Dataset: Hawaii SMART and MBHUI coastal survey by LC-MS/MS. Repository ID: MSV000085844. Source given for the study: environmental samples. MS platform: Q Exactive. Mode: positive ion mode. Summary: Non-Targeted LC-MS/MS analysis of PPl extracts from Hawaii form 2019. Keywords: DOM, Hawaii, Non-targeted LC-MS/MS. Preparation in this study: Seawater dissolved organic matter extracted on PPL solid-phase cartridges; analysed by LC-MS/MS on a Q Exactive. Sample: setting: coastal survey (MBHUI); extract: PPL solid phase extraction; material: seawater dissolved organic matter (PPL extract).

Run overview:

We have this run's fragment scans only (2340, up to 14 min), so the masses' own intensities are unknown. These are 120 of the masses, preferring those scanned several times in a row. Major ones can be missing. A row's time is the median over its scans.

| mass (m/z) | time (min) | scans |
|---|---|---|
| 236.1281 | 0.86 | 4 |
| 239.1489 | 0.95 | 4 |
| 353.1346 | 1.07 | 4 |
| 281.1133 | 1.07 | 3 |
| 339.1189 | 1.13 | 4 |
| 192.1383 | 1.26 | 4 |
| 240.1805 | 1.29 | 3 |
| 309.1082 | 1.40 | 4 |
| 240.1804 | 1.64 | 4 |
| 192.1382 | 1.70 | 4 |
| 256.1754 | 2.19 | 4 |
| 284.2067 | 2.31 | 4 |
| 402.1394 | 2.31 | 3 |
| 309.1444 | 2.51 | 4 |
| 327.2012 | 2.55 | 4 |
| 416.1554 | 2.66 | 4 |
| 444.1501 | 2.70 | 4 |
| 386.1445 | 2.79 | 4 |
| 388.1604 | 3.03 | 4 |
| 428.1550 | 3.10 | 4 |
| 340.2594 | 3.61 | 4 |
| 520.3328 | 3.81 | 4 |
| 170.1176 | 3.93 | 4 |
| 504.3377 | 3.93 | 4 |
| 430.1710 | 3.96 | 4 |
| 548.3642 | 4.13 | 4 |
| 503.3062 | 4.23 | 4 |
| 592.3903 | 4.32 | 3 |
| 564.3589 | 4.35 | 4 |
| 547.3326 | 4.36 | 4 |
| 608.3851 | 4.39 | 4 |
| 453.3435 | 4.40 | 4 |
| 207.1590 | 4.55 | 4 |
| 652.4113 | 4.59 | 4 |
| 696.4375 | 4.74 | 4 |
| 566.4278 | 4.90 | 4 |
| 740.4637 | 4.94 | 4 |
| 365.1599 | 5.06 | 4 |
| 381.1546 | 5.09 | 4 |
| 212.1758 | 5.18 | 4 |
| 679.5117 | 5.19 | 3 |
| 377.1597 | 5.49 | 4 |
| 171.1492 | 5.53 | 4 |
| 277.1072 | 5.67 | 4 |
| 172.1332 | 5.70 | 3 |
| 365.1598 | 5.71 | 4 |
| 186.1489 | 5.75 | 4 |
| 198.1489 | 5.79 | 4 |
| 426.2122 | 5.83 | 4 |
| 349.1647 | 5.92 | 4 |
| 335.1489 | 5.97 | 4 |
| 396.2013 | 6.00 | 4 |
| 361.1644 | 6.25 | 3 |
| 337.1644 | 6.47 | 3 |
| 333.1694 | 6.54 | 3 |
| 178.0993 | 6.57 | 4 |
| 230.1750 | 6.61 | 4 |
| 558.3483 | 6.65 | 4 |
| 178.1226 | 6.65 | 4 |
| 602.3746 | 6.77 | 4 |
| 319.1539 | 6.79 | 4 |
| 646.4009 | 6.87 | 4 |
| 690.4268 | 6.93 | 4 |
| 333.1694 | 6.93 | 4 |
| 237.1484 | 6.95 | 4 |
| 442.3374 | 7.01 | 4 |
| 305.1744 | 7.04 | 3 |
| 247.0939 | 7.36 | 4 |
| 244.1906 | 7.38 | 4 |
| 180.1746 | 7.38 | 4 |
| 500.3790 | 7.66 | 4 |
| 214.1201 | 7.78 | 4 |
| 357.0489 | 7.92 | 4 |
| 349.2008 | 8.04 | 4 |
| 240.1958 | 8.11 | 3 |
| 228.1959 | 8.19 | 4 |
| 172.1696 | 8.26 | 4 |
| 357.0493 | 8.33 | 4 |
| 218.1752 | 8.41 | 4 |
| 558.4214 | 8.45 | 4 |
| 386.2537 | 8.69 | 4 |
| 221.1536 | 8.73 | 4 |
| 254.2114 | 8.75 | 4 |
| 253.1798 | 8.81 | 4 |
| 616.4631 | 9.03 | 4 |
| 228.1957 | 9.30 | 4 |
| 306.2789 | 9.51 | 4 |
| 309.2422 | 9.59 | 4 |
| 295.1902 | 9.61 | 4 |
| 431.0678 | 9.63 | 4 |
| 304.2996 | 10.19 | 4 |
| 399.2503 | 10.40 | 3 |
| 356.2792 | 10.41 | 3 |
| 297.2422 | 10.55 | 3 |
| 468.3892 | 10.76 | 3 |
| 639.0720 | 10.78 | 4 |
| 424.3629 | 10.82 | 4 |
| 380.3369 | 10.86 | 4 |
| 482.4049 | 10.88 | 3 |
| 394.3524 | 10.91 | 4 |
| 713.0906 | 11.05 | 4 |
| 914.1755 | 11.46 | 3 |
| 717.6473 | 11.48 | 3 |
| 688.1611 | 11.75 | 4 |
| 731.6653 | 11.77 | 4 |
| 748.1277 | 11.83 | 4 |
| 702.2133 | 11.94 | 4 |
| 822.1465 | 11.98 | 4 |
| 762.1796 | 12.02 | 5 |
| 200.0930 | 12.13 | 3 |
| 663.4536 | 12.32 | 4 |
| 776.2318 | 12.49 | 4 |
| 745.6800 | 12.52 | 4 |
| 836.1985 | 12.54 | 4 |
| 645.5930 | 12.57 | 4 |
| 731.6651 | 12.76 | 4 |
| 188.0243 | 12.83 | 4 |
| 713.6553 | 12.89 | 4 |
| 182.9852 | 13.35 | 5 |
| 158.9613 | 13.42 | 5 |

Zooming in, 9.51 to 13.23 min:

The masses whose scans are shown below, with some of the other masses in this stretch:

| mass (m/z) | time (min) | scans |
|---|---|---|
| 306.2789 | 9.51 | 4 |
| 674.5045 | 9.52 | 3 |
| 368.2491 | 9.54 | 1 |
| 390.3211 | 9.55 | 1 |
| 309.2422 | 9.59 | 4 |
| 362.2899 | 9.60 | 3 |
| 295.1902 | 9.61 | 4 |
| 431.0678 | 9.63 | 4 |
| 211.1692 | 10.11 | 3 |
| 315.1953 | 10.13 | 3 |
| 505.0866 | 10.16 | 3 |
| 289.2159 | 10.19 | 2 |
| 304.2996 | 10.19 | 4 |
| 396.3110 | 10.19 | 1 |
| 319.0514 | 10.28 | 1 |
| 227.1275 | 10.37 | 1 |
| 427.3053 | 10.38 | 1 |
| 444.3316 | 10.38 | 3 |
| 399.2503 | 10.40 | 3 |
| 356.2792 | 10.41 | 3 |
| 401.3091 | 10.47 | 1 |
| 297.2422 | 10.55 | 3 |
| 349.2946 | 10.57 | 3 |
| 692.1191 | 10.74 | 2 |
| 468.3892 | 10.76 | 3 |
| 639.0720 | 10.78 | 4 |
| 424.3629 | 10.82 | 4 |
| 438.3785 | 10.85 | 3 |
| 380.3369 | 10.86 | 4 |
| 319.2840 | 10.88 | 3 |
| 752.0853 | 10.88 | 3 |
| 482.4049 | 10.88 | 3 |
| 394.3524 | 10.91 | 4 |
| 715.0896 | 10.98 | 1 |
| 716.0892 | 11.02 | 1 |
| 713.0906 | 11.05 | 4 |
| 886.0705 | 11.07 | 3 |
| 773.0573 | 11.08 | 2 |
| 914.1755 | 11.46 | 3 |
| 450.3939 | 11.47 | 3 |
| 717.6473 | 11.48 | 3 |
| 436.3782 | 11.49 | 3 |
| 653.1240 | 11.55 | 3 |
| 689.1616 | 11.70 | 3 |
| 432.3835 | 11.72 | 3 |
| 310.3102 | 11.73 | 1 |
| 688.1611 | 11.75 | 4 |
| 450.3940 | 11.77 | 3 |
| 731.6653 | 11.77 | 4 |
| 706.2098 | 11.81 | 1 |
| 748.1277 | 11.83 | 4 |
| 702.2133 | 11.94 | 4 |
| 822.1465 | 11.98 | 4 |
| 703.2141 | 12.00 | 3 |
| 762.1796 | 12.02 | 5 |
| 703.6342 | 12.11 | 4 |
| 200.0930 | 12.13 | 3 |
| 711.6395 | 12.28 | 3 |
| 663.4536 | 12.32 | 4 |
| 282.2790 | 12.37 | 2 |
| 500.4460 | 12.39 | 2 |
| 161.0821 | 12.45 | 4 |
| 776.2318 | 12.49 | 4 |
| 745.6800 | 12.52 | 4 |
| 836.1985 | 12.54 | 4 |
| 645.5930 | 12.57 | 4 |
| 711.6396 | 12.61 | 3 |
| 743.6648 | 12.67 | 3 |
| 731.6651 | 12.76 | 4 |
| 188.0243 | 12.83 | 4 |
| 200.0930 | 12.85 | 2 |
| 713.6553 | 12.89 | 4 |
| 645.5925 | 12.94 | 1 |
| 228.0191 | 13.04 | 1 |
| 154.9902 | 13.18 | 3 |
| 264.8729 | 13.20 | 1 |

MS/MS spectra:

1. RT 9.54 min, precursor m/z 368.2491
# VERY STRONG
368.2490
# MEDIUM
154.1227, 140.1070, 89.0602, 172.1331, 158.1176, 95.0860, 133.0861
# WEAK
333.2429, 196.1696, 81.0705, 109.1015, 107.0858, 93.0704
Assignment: Small ions: 158.1176 C8H16NO2+, 154.1227 C9H16NO+, 140.1070 C8H14NO+, 133.0861 C6H13O3+, 109.1015 C8H13+, 107.0858 C8H11+, 95.0860 C7H11+, 93.0704 C7H9+, 89.0602 C4H9O2+, 81.0705 C6H9+. Possible markers: 133.0861 (polyethylene glycol unit), 89.0602 (polyethylene glycol unit). Formula: undetermined. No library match.

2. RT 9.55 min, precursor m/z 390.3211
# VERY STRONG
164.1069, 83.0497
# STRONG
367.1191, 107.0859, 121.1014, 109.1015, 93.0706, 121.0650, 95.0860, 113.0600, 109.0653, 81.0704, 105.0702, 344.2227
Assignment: Small ions: 164.1069 C10H14NO+, 121.1014 C9H13+, 121.0650 C8H9O+, 113.0600 C6H9O2+, 109.1015 C8H13+, 109.0653 C7H9O+, 107.0859 C8H11+, 105.0702 C8H9+, 95.0860 C7H11+, 93.0706 C7H9+, 83.0497 C5H7O+, 81.0704 C6H9+. Formula: undetermined. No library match.

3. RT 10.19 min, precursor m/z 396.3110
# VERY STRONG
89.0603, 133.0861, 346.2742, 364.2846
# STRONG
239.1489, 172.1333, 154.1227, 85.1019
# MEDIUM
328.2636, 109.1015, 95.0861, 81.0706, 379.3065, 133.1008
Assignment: Ion formula probably C23H42NO4+.
Annotated peaks:
  364.2846 C22H38NO3+
  346.2742 C22H36NO2+
  328.2636 C22H34NO+
  172.1333 C9H18NO2+
  154.1227 C9H16NO+
  133.1008 C10H13+
  109.1015 C8H13+
  95.0861 C7H11+
  85.1019 C6H13+
  81.0706 C6H9+

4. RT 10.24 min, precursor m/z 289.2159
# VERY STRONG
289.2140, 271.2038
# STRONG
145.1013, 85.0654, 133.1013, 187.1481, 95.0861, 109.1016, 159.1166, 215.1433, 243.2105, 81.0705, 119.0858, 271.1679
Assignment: Neutral losses: CH2O2 to 243.2105. Small ions: 145.1013 C11H13+, 133.1013 C10H13+, 119.0858 C9H11+, 109.1016 C8H13+, 95.0861 C7H11+, 85.0654 C5H9O+, 81.0705 C6H9+. Formula: undetermined. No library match.

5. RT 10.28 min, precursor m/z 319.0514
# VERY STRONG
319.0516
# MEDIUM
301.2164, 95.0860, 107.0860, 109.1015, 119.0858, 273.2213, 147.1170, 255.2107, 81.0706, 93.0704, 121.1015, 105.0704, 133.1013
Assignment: Small ions: 109.1015 C8H13+, 107.0860 C8H11+, 105.0704 C8H9+, 95.0860 C7H11+, 93.0704 C7H9+, 81.0706 C6H9+. Formula: undetermined. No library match.

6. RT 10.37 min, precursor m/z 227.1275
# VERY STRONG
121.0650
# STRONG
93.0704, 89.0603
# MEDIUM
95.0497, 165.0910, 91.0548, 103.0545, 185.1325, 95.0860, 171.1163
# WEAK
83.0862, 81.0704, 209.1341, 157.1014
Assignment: [M+H]+ of C12H18O4; best candidate, uncertain: 2-[2-(2-phenoxyethoxy)ethoxy]ethanol, OCCOCCOCCOc1ccccc1.
Possible structures for C12H18O4 [M+H]+ (probability):
  56% 2-[2-(2-phenoxyethoxy)ethoxy]ethanol, OCCOCCOCCOc1ccccc1
  5% 2-[1-(2-phenoxyethoxy)ethoxy]ethanol, CC(OCCO)OCCOc1ccccc1
  39% other
Annotated peaks:
  165.0910 C10H13O2+
  121.0650 C8H9O+
  103.0545 C8H7+
  95.0860 C7H11+
  95.0497 C6H7O+
  93.0704 C7H9+
  91.0548 C7H7+
  89.0603 C4H9O2+

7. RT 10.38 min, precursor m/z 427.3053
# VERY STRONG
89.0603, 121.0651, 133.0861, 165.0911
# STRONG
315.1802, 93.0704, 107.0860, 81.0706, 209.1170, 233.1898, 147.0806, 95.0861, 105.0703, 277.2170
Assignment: [M+H]+ of C24H42O6; best candidate, uncertain: CC(C)(C)CC(C)(C)c1ccc(OCCOCCOCCOCCOCCO)cc1. Likely class: Benzene and substituted derivatives.
Possible structures for C24H42O6 [M+H]+ (probability):
  65% CC(C)(C)CC(C)(C)c1ccc(OCCOCCOCCOCCOCCO)cc1
  35% other
Annotated peaks:
  315.1802 C16H27O6+
  277.2170 C18H29O2+
  233.1898 C16H25O+
  209.1170 C12H17O3+
  165.0911 C10H13O2+
  147.0806 C10H11O+
  121.0651 C8H9O+
  107.0860 C8H11+
  105.0703 C8H9+
  95.0861 C7H11+
  93.0704 C7H9+
  81.0706 C6H9+

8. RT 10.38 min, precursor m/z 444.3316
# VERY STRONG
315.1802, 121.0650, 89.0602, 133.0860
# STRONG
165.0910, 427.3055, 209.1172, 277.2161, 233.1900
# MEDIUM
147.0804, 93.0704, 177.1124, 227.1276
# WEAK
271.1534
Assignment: Elutes with scan 7, and the two masses fit one molecule, C24H42O6, as [M+H]+ there and [M+NH4]+ here. [M+NH4]+ of C24H42O6, probably CC(C)(C)CC(C)(C)c1ccc(OCCOCCOCCOCCOCCO)cc1. Likely class: Benzene and substituted derivatives.
Possible structures for C24H42O6 [M+NH4]+ (probability):
  76% CC(C)(C)CC(C)(C)c1ccc(OCCOCCOCCOCCOCCO)cc1
  24% other
Annotated peaks:
  427.3055 C24H43O6+
  315.1802 C16H27O6+ from *c1ccc(OCCOCCOCCOCCOCCO)cc1
  233.1900 C16H25O+ from *CCOc1ccc(C(C)(C)CC(C)(C)C)cc1
  227.1276 C12H19O4+
  209.1172 C12H17O3+
  165.0910 C10H13O2+
  147.0804 C10H11O+
  121.0650 C8H9O+
  93.0704 C7H9+

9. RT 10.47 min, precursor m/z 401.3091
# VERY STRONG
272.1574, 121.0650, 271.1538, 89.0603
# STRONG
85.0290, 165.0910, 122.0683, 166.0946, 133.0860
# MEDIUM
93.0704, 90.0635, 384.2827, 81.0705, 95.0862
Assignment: The ion is C22H42NO5+. Likely class: Benzene and substituted derivatives. What was isolated is the M+1 isotope of that ion.

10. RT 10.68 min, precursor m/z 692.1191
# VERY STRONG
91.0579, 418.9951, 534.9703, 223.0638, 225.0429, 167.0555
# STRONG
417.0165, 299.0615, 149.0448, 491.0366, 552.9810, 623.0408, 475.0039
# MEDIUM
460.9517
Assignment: Small ions: 149.0448 C5H9O5+. Formula: undetermined. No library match.

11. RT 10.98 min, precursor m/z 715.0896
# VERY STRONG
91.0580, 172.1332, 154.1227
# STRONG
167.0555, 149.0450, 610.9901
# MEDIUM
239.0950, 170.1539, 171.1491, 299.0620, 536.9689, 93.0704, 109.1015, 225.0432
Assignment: Small ions: 172.1332 C9H18NO2+, 171.1491 C9H19N2O+, 170.1539 C10H20NO+, 154.1227 C9H16NO+, 149.0450 C5H9O5+, 109.1015 C8H13+, 93.0704 C7H9+. Formula: undetermined. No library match.

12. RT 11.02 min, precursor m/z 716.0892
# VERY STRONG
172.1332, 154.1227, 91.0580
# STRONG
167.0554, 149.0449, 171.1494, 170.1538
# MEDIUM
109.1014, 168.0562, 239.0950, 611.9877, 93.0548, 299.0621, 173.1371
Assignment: Small ions: 172.1332 C9H18NO2+, 171.1494 C9H19N2O+, 154.1227 C9H16NO+, 149.0449 C5H9O5+, 109.1014 C8H13+, 93.0548 C3H9O3+. Formula: undetermined. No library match.

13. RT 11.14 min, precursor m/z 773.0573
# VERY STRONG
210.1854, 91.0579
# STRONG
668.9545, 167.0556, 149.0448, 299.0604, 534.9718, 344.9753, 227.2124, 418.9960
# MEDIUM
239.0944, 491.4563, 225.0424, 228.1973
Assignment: Small ions: 149.0448 C5H9O5+. Formula: undetermined. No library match.

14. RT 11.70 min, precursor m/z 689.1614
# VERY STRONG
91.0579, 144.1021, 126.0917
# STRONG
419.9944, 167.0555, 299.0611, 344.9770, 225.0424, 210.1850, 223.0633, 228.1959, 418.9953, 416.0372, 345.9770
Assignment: Small ions: 144.1021 C7H14NO2+, 126.0917 C7H12NO+. Formula: undetermined. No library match.

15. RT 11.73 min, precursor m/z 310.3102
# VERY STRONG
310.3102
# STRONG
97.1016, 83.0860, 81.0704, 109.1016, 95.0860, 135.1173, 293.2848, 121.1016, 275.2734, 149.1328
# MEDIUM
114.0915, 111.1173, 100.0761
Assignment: C20H40NO+; most likely C20H39NO as [M+H]+. No structure assigned.
Annotated peaks:
  310.3102 precursor
  293.2848 C20H37O+
  275.2734 C20H35+
  149.1328 C11H17+
  135.1173 C10H15+
  121.1016 C9H13+
  114.0915 C6H12NO+
  111.1173 C8H15+
  109.1016 C8H13+
  100.0761 C5H10NO+
  97.1016 C7H13+
  95.0860 C7H11+
  83.0860 C6H11+
  81.0704 C6H9+

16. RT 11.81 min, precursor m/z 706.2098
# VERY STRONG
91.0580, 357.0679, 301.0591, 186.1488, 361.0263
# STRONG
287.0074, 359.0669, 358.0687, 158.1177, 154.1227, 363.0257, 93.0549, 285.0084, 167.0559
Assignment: Small ions: 158.1177 C8H16NO2+, 154.1227 C9H16NO+, 93.0549 C3H9O3+. Formula: undetermined. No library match.

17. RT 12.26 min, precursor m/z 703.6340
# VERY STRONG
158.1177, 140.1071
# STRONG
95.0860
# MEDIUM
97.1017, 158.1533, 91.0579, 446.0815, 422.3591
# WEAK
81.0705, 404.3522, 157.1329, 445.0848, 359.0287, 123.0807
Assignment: Ion formula probably C44H83N2O4+. This ion alone may not settle the call.
Annotated peaks:
  158.1177 C8H16NO2+
  140.1071 C8H14NO+
  97.1017 C7H13+
  95.0860 C7H11+

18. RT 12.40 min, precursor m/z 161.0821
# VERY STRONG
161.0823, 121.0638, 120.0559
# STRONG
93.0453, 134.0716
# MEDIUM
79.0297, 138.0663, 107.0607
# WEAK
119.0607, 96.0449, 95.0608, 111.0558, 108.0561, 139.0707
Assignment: The ion is C8H9N4+.
Annotated peaks:
  161.0823 precursor
  134.0716 C7H8N3+
  121.0638 C6H7N3+•
  120.0559 C6H6N3+
  119.0607 C7H7N2+
  107.0607 C6H7N2+
  93.0453 C5H5N2+
  79.0297 C4H3N2+

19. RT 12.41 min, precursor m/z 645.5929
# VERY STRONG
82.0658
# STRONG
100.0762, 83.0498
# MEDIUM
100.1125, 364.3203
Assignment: Ion formula probably C41H77N2O3+.
Possible structures for C41H76N2O3 [M+H]+ (probability):
  14% CCCCCCCCC=CCCCCCCCC(=O)NC(CCC(C)=O)NC(=O)CCCCCCCC=CCCCCCCCC (in silico)
  86% other
Annotated peaks:
  100.1125 C6H14N+
  100.0762 C5H10NO+
  83.0498 C5H7O+
  82.0658 C5H8N+

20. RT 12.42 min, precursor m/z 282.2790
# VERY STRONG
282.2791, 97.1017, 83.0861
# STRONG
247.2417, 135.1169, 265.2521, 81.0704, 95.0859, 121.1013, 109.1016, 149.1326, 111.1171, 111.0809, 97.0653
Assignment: The ion is C18H36NO+. Likely class: Fatty Acyls. Possibly formed in the source.
Annotated peaks:
  282.2791 precursor
  247.2417 C18H31+
  149.1326 C11H17+
  135.1169 C10H15+
  121.1013 C9H13+
  111.1171 C8H15+
  111.0809 C7H11O+
  109.1016 C8H13+
  97.1017 C7H13+
  97.0653 C6H9O+
  95.0859 C7H11+
  83.0861 C6H11+
  81.0704 C6H9+

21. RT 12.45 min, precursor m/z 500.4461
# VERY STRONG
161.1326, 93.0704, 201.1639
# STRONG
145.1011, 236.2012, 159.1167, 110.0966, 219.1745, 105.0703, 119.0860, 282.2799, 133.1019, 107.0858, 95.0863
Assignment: The ion is C33H58NO2+.
Annotated peaks:
  282.2799 C18H36NO+
  236.2012 C15H26NO+
  219.1745 C15H23O+
  201.1639 C15H21+
  161.1326 C12H17+
  159.1167 C12H15+
  145.1011 C11H13+
  133.1019 C10H13+
  119.0860 C9H11+
  110.0966 C7H12N+
  107.0858 C8H11+
  105.0703 C8H9+
  95.0863 C7H11+
  93.0704 C7H9+

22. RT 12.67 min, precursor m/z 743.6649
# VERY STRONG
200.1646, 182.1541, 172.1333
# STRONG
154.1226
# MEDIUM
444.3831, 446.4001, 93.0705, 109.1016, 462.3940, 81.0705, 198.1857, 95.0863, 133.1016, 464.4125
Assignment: Small ions: 172.1333 C9H18NO2+, 154.1226 C9H16NO+, 109.1016 C8H13+, 93.0705 C7H9+, 81.0705 C6H9+. Candidate ion formulas, none certain: C47H87N2O4+, score 0.48. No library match.

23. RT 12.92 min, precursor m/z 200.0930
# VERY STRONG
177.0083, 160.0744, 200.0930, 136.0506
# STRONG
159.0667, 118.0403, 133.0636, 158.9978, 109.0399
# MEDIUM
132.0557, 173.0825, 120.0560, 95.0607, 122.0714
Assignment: The ion is C10H10N5+. This scan alone may not settle the call.
Annotated peaks:
  200.0930 precursor
  173.0825 C9H9N4+
  160.0744 C8H8N4+•
  159.0667 C8H7N4+
  133.0636 C7H7N3+•
  132.0557 C7H6N3+
  122.0714 C6H8N3+
  120.0560 C6H6N3+
  118.0403 C6H4N3+
  95.0607 C5H7N2+

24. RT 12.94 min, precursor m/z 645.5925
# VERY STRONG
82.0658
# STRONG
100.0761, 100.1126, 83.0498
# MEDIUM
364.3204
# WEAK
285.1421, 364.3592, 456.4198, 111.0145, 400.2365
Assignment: Ion formula probably C41H77N2O3+.
Possible structures for C41H76N2O3 [M+H]+ (probability):
  14% CCCCCCCCC=CCCCCCCCC(=O)NC(CCC(C)=O)NC(=O)CCCCCCCC=CCCCCCCCC (in silico)
  86% other
Annotated peaks:
  100.1126 C6H14N+
  100.0761 C5H10NO+
  83.0498 C5H7O+
  82.0658 C5H8N+

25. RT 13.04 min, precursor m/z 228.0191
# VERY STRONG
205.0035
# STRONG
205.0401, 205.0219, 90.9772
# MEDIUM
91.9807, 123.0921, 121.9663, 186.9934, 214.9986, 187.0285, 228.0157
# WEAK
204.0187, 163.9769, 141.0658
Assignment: Reads as iron adduct ion (FeC7H12N2O3+).

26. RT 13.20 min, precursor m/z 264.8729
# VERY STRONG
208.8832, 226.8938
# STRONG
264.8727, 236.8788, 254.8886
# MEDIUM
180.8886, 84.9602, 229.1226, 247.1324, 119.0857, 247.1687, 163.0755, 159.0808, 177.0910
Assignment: Likely inorganic or metal-containing ion.

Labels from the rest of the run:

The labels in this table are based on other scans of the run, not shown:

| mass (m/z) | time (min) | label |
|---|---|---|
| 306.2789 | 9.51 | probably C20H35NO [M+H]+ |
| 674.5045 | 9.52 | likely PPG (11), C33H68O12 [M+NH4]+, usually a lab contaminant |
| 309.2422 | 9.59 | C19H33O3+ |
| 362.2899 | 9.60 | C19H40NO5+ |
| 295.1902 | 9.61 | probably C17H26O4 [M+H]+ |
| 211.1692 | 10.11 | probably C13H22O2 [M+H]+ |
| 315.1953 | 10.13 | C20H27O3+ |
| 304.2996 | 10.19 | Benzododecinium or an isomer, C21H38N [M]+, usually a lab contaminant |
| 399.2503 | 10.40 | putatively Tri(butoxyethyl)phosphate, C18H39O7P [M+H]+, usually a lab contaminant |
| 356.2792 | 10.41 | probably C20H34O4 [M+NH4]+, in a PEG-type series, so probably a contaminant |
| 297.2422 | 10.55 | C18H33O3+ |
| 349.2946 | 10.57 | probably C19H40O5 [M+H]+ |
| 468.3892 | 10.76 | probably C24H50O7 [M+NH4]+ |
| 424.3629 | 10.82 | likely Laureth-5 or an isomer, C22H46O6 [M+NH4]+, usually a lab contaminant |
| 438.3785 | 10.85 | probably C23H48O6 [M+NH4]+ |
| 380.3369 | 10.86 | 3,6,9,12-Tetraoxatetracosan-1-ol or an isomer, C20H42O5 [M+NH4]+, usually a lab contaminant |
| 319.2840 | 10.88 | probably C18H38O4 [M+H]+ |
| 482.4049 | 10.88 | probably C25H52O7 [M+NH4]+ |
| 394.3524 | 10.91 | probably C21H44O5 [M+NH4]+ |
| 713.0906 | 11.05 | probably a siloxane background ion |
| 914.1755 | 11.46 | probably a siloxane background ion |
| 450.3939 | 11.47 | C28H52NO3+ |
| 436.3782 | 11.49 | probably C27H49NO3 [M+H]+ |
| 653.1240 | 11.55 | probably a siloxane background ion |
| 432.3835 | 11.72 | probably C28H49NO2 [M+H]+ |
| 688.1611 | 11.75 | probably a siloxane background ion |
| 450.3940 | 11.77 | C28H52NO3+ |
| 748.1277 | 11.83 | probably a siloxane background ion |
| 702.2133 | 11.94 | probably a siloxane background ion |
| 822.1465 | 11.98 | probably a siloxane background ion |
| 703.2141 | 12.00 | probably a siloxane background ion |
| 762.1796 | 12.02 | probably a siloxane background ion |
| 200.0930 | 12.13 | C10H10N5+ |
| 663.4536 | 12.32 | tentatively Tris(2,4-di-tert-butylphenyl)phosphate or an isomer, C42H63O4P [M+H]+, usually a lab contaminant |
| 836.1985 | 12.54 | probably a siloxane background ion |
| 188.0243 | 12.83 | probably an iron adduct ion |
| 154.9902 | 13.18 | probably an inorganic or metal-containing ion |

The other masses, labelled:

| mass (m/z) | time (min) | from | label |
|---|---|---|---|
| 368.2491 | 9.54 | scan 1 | unknown |
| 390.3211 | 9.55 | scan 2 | unknown |
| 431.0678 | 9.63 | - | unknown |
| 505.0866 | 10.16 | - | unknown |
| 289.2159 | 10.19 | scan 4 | unknown |
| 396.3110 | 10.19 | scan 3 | tentatively C23H42NO4+ |
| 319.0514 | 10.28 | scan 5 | unknown |
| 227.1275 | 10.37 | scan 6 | tentatively 2-[2-(2-phenoxyethoxy)ethoxy]ethanol, C12H18O4 [M+H]+, usually a lab contaminant |
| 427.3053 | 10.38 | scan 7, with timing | probably [M+H]+ of the molecule that gives 444.3316 (likely CC(C)(C)CC(C)(C)c1ccc(OCCOCCOCCOCCOCCO)cc1), usually a lab contaminant |
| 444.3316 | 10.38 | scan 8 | likely CC(C)(C)CC(C)(C)c1ccc(OCCOCCOCCOCCOCCO)cc1, C24H42O6 [M+NH4]+, usually a lab contaminant |
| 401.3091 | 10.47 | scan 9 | perhaps an isotope peak of C22H42NO5+ |
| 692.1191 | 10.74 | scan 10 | unknown |
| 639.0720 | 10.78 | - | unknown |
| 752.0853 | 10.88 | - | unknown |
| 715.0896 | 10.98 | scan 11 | unknown |
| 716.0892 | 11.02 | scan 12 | unknown |
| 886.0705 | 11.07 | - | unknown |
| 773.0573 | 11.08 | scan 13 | unknown |
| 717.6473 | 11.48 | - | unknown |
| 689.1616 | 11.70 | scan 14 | unknown |
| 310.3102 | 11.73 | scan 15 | probably C20H39NO [M+H]+ |
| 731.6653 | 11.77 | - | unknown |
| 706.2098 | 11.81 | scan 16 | unknown |
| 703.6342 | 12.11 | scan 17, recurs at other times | tentatively C44H83N2O4+ (perhaps background, or a peak's tail) |
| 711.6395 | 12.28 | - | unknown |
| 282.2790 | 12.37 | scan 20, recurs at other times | C18H36NO+ (perhaps background, or a peak's tail) |
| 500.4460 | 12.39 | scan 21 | C33H58NO2+ |
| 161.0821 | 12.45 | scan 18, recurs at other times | C8H9N4+ (perhaps background, or a peak's tail) |
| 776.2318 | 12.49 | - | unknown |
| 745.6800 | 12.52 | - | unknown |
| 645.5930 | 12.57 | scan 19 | tentatively C41H77N2O3+ |
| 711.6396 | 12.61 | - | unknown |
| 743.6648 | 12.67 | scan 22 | unknown |
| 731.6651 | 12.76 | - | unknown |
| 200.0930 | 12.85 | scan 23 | probably C10H10N5+ |
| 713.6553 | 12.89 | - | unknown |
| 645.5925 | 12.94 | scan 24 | tentatively C41H77N2O3+ |
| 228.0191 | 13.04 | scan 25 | probably an iron adduct ion |
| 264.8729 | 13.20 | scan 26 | probably an inorganic or metal-containing ion |

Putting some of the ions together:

- At 10.38 min, 2 masses probably come from one molecule, likely CC(C)(C)CC(C)(C)c1ccc(OCCOCCOCCOCCOCCO)cc1 (C24H42O6), usually a lab contaminant: 444.3316 [M+NH4]+ and 427.3053 [M+H]+.